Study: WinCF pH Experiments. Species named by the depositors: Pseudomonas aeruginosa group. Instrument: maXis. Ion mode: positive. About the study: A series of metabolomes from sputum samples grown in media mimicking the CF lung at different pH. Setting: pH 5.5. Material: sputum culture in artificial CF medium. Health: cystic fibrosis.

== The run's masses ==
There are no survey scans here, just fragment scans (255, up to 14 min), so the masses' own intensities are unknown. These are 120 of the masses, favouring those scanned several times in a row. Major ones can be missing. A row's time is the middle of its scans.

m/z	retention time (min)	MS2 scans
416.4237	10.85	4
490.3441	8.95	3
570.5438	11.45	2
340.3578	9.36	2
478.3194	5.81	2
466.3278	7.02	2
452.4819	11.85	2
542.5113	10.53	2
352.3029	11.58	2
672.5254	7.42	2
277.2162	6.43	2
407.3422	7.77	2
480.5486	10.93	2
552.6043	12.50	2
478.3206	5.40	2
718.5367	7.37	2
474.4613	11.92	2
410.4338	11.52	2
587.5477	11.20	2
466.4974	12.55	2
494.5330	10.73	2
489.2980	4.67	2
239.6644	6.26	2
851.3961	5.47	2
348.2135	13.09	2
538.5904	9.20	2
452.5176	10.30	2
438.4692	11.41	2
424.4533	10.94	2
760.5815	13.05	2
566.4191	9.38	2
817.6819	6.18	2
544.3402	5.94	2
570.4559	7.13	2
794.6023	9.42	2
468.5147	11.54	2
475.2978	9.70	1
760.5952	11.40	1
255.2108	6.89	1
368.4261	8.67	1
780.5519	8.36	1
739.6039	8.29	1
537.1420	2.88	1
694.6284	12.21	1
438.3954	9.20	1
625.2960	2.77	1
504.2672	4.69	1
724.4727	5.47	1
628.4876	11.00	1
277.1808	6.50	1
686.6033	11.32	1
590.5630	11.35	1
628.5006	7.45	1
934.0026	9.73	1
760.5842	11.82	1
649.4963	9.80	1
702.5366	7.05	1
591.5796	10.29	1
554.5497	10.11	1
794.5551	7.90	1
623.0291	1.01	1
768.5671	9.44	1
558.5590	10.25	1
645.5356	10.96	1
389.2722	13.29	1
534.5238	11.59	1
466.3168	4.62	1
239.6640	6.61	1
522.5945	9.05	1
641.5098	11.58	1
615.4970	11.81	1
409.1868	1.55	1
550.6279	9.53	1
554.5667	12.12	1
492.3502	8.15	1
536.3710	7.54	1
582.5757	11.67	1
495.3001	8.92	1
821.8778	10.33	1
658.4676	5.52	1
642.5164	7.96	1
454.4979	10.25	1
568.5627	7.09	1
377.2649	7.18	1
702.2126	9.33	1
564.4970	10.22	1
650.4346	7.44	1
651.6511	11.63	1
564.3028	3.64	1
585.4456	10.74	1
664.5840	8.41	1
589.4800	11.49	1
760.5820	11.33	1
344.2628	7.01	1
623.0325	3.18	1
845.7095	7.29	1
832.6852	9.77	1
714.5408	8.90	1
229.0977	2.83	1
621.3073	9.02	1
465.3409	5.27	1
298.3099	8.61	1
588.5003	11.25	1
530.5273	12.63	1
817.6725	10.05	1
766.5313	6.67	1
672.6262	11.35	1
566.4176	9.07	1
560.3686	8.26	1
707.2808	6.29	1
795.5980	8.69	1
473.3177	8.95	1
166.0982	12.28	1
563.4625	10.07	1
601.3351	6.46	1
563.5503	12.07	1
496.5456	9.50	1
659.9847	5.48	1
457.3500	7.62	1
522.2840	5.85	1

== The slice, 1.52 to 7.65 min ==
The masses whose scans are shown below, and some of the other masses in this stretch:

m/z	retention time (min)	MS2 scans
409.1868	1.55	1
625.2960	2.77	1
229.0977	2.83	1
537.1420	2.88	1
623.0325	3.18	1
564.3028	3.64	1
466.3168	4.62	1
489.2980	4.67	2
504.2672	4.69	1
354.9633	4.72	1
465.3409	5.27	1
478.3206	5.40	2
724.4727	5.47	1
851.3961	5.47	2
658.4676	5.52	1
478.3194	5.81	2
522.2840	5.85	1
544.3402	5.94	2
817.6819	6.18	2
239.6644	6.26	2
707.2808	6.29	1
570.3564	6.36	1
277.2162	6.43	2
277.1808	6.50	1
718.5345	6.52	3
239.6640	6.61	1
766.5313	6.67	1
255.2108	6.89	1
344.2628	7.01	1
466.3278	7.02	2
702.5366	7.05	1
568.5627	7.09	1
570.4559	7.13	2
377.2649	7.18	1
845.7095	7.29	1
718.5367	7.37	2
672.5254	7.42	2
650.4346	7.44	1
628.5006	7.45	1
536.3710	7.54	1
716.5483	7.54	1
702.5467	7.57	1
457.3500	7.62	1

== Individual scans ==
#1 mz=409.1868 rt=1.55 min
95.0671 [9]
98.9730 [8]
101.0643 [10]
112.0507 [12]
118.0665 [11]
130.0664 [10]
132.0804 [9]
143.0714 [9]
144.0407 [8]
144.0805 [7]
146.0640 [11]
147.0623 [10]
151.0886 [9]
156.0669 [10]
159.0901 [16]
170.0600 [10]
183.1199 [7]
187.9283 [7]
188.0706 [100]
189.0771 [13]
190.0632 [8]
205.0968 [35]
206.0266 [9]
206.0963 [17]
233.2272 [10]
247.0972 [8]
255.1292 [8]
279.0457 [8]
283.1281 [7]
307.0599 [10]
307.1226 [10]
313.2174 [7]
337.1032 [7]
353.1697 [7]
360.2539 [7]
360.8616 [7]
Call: Ion formula C22H25N4O4+; adduct and structure open.
Annotated peaks:
  112.0507 C4H6N3O+
  132.0804 C9H10N+
  144.0407 C4H6N3O3+
  144.0805 C10H10N+
  170.0600 C11H8NO+
  188.0706 C11H10NO2+
  189.0771 C9H9N4O+
  205.0968 C11H13N2O2+
  206.0963 C15H12N+

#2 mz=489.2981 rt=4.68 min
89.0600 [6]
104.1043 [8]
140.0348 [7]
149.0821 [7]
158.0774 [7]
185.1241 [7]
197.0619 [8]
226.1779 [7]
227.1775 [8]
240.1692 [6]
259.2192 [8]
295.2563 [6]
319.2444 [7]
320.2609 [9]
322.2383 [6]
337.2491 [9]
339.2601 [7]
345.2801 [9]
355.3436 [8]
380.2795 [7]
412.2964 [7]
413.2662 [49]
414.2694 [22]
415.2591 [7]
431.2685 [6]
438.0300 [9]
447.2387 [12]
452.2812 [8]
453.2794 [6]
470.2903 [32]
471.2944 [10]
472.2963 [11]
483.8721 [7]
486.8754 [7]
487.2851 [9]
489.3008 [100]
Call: Low-mass fragments fit 140.0348 C6H6NO3+, 89.0600 C4H9O2+. No confident formula. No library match.

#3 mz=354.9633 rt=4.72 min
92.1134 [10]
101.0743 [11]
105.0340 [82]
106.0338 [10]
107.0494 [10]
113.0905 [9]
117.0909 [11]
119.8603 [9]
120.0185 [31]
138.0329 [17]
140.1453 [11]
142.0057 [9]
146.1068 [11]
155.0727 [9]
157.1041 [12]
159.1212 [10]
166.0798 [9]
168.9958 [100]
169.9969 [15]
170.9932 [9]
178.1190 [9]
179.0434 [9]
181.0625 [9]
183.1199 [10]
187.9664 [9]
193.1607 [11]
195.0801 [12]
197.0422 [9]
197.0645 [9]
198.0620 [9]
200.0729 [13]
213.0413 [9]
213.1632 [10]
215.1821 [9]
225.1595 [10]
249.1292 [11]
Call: Ion formula probably C14H12BrO4S+. Much of the strong signal is not assigned to this ion.

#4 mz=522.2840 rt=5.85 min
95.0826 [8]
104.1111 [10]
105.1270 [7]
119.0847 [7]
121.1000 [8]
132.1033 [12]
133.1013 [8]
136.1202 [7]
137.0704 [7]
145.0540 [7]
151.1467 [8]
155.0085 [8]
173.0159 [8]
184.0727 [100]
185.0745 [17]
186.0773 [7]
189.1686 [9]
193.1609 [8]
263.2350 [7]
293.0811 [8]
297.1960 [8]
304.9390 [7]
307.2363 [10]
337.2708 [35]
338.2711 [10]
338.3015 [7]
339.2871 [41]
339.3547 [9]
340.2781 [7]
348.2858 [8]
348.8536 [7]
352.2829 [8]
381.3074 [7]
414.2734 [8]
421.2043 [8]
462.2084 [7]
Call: Ion formula probably C24H45NO9P+. Likely class: Glycerophospholipids.
Annotated peaks:
  119.0847 C9H11+
  121.1000 C9H13+
  133.1013 C10H13+
  184.0727 C5H15NO4P+
  263.2350 C18H31O+
  339.2871 C21H39O3+
  352.2829 C21H38NO3+

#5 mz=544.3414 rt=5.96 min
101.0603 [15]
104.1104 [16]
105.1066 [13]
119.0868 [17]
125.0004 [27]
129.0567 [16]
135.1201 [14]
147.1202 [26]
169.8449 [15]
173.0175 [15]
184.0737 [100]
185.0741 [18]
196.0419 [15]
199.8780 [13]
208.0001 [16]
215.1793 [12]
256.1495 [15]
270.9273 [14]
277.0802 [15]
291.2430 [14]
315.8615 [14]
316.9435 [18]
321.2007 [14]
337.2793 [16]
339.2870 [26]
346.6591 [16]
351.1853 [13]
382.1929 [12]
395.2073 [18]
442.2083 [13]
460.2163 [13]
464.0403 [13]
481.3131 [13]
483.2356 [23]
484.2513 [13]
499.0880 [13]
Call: Ion formula probably C28H51NO7P+. This scan alone may not settle the call.

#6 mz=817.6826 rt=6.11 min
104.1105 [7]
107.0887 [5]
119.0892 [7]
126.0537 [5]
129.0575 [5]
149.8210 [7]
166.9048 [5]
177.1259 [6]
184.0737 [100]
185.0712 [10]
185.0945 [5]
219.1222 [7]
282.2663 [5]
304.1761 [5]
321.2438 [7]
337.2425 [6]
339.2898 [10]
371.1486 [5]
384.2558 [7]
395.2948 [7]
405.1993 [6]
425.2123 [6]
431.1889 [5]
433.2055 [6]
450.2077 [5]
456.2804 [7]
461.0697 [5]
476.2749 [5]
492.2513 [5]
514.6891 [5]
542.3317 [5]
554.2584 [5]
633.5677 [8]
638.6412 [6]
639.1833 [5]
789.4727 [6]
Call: Tentatively the lipid SM 41:1;O3 (C46H93N2O7P, [M+H]+). This scan alone may not settle the call.
Annotated peaks:
  126.0537 C6H8NO2+
  184.0737 C5H15NO4P+
  185.0945 C6H18O4P+
  395.2948 C27H39O2+
  638.6412 C41H84NO3+

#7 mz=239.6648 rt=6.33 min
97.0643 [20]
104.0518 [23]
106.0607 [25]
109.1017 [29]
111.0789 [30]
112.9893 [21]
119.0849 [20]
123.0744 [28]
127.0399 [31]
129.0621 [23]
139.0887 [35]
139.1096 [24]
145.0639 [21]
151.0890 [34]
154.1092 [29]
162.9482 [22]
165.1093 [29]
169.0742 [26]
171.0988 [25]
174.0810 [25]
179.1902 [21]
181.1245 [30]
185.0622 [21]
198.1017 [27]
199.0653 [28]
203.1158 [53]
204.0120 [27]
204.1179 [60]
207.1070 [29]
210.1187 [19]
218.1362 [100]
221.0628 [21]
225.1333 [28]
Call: No confident formula. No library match.

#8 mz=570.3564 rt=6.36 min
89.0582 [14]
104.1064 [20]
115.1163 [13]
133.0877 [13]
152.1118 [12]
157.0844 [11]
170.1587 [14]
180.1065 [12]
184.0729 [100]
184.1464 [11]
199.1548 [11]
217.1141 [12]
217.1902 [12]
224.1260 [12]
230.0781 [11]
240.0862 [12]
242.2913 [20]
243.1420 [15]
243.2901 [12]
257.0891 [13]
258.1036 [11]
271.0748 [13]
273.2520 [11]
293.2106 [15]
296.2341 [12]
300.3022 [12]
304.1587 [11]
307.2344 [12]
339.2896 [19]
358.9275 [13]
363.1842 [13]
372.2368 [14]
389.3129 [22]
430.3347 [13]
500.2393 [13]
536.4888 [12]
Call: lysophosphatidylcholine; LPC 22:5; C30H52NO7P; [M+H]+.
Annotated peaks:
  104.1064 C5H14NO+
  184.0729 C5H15NO4P+
  230.0781 C6H17NO6P+
  293.2106 C18H29O3+
  296.2341 C14H35NO3P+
  339.2896 C21H39O3+

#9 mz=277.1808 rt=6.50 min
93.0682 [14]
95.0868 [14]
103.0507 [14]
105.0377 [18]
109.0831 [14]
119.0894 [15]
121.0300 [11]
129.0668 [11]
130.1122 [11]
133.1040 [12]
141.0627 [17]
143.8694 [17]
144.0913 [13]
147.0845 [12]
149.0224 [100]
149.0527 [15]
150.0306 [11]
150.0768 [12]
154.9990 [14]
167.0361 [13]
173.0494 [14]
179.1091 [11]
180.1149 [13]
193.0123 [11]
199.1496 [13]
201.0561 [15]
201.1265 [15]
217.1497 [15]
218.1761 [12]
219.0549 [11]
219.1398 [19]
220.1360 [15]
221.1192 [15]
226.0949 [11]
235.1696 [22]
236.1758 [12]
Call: Ion formula probably C17H25O3+. Much of the strong signal is not assigned to this ion.

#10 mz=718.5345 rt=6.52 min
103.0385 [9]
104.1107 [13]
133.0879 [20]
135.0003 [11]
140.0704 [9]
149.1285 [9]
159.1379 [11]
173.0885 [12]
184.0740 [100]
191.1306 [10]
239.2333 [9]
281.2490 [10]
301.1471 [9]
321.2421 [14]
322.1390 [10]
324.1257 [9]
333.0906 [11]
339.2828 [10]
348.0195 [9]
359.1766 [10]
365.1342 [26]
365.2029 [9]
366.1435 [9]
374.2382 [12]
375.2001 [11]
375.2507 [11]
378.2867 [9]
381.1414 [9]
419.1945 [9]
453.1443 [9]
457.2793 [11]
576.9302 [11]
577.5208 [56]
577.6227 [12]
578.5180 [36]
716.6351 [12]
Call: Ion formula probably C39H77NO8P+. Likely class: Glycerophospholipids.
Annotated peaks:
  103.0385 C4H7O3+
  140.0704 C7H10NO2+
  159.1379 C9H19O2+
  184.0740 C5H15NO4P+
  191.1306 C12H17NO+•
  281.2490 C18H33O2+
  321.2421 C20H33O3+
  322.1390 C13H25NO6P+
  375.2507 C23H35O4+
  577.5208 C37H69O4+

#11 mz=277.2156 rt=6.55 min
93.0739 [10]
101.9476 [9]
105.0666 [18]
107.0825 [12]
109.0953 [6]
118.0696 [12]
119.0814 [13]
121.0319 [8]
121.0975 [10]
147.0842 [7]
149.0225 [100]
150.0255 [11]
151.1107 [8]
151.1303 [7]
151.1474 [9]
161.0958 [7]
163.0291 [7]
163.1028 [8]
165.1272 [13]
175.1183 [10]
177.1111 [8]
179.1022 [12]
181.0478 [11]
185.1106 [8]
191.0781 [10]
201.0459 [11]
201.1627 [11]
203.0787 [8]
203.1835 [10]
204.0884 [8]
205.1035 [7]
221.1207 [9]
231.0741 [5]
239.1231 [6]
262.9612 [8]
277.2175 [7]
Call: Ion formula probably C18H29O2+. Much of the strong signal is not assigned to this ion.

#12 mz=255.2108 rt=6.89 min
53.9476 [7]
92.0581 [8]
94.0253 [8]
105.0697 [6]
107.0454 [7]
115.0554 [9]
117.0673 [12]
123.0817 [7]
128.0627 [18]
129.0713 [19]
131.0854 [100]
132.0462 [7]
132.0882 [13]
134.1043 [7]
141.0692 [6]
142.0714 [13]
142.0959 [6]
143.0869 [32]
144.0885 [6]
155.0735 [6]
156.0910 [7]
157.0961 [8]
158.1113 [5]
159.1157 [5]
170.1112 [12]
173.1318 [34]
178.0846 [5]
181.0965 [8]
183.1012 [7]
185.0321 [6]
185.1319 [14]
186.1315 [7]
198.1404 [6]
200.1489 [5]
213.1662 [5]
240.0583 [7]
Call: Ion formula probably C19H27+.
Annotated peaks:
  105.0697 C8H9+
  128.0627 C10H8+•
  131.0854 C10H11+
  141.0692 C11H9+
  159.1157 C12H15+ (loss of C7H12)
  173.1318 C13H17+ (loss of C6H10)
  185.1319 C14H17+ (loss of C5H10)

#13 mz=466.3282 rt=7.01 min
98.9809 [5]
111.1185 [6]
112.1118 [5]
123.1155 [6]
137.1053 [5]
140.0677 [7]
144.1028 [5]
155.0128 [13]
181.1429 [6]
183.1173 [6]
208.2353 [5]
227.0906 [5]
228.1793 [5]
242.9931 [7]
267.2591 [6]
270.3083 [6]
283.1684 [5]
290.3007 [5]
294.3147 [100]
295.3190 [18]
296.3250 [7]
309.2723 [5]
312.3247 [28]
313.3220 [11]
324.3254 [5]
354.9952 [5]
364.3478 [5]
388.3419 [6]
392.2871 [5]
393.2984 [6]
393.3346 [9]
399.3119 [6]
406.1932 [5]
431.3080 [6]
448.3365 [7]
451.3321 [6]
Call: Likely the lipid LPE O-18:1 (C23H48NO6P, [M+H]+).
Annotated peaks:
  112.1118 C7H14N+
  144.1028 C7H14NO2+
  183.1173 C14H15+
  283.1684 C12H28O5P+
  294.3147 C20H40N+
  312.3247 C20H42NO+
  324.3254 C21H42NO+

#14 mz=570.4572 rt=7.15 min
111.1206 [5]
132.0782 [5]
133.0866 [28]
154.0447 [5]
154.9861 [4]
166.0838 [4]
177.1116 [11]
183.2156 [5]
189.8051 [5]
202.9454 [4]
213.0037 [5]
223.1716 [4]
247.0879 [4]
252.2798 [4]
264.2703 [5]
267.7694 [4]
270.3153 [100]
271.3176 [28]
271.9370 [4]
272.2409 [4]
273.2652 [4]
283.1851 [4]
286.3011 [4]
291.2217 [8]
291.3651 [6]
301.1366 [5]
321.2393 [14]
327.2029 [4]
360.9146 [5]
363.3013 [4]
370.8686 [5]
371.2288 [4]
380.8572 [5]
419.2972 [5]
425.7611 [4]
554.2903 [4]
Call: Ion formula probably C29H64NO9+. Likely class: Organooxygen compounds. This scan alone may not settle the call.
Annotated peaks:
  133.0866 C6H13O3+
  177.1116 C8H17O4+
  270.3153 C18H40N+
  327.2029 C14H31O8+
  371.2288 C16H35O9+

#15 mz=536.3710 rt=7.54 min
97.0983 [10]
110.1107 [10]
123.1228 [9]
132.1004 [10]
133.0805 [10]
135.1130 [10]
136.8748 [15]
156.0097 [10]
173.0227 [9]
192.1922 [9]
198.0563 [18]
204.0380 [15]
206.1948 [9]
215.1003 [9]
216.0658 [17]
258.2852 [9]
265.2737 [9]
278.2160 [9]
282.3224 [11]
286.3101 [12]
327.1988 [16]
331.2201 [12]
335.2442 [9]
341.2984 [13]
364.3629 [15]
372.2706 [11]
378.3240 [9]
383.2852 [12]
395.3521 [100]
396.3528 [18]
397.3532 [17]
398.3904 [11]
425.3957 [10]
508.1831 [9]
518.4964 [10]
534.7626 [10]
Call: Level 3: LPE 22:1 | C27H54NO7P | [M+H]+.
Annotated peaks:
  286.3101 C18H40NO+
  395.3521 C25H47O3+

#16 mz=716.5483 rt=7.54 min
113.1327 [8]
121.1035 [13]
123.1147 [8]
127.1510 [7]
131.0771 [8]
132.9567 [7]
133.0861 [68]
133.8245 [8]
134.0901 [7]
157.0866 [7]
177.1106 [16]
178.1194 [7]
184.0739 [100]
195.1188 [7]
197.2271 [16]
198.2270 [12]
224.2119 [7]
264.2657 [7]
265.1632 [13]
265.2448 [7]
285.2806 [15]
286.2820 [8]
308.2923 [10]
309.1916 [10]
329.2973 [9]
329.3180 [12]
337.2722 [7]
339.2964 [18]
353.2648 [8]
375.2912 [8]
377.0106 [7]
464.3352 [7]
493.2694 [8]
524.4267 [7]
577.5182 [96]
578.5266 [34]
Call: Low-mass fragments fit 157.0866 C8H13O3+, 133.0861 C6H13O3+, 113.1327 C8H17+. Commonly read as 133.0861 (polyethylene glycol unit), though other structures fit. No confident formula. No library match.

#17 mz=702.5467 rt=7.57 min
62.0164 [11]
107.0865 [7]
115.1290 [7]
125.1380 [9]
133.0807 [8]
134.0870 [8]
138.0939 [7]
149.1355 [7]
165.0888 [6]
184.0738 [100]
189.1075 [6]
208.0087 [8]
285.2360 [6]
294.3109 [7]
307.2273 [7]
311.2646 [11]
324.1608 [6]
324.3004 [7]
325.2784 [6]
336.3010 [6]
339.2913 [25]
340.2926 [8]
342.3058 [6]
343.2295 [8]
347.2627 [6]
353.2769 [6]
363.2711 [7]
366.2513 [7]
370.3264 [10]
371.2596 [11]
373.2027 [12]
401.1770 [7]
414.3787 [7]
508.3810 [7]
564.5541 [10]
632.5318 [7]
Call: Ion formula probably C39H77NO7P+. Likely class: Glycerophospholipids. This scan alone may not settle the call.
Annotated peaks:
  184.0738 C5H15NO4P+
  307.2273 C19H31O3+
  339.2913 C24H37N+•
  371.2596 C24H35O3+

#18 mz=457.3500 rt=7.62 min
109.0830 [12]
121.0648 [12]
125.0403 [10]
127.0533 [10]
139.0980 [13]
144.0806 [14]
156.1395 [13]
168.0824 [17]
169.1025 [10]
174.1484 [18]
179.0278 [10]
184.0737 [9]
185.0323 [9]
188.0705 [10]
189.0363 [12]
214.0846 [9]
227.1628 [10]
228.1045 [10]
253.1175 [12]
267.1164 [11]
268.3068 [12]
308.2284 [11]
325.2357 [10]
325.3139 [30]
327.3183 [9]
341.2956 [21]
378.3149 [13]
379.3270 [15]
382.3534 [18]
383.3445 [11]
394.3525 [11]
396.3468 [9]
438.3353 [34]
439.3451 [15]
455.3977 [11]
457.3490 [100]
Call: Low-mass fragments fit 144.0806 C10H10N+, 127.0533 C10H7+. No confident formula. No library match.

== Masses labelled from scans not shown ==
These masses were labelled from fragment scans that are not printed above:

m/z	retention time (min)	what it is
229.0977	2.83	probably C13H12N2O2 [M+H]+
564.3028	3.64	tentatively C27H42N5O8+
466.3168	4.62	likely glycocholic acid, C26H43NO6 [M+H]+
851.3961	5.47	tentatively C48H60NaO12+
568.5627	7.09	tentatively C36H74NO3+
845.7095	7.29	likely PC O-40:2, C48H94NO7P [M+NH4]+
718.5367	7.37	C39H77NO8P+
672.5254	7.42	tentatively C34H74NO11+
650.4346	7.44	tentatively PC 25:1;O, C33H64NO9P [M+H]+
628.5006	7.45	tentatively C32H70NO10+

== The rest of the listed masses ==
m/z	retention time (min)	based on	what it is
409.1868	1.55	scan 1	C22H25N4O4+
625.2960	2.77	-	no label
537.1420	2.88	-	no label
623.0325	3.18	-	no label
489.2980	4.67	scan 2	no label
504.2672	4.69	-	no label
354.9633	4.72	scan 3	tentatively C14H12BrO4S+ (the spectrum may be mixed)
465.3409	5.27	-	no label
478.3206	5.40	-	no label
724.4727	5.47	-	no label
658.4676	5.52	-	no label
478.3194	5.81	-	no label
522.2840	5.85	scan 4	tentatively C24H45NO9P+
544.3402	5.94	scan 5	tentatively C28H51NO7P+
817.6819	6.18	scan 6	tentatively SM 41:1;O3, C46H93N2O7P [M+H]+
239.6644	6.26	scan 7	no label
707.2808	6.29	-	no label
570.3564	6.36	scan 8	LPC 22:5, C30H52NO7P [M+H]+
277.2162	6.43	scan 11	tentatively C18H29O2+ (the spectrum may be mixed)
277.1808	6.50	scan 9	tentatively C17H25O3+ (the spectrum may be mixed)
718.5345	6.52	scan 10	tentatively C39H77NO8P+
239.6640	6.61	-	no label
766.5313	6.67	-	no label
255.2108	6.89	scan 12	tentatively C19H27+
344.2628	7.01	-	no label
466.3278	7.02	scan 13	likely LPE O-18:1, C23H48NO6P [M+H]+
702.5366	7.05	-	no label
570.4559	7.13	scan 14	tentatively C29H64NO9+
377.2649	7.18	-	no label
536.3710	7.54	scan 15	LPE 22:1, C27H54NO7P [M+H]+
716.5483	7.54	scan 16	no label
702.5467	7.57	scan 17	tentatively C39H77NO7P+
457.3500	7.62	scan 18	no label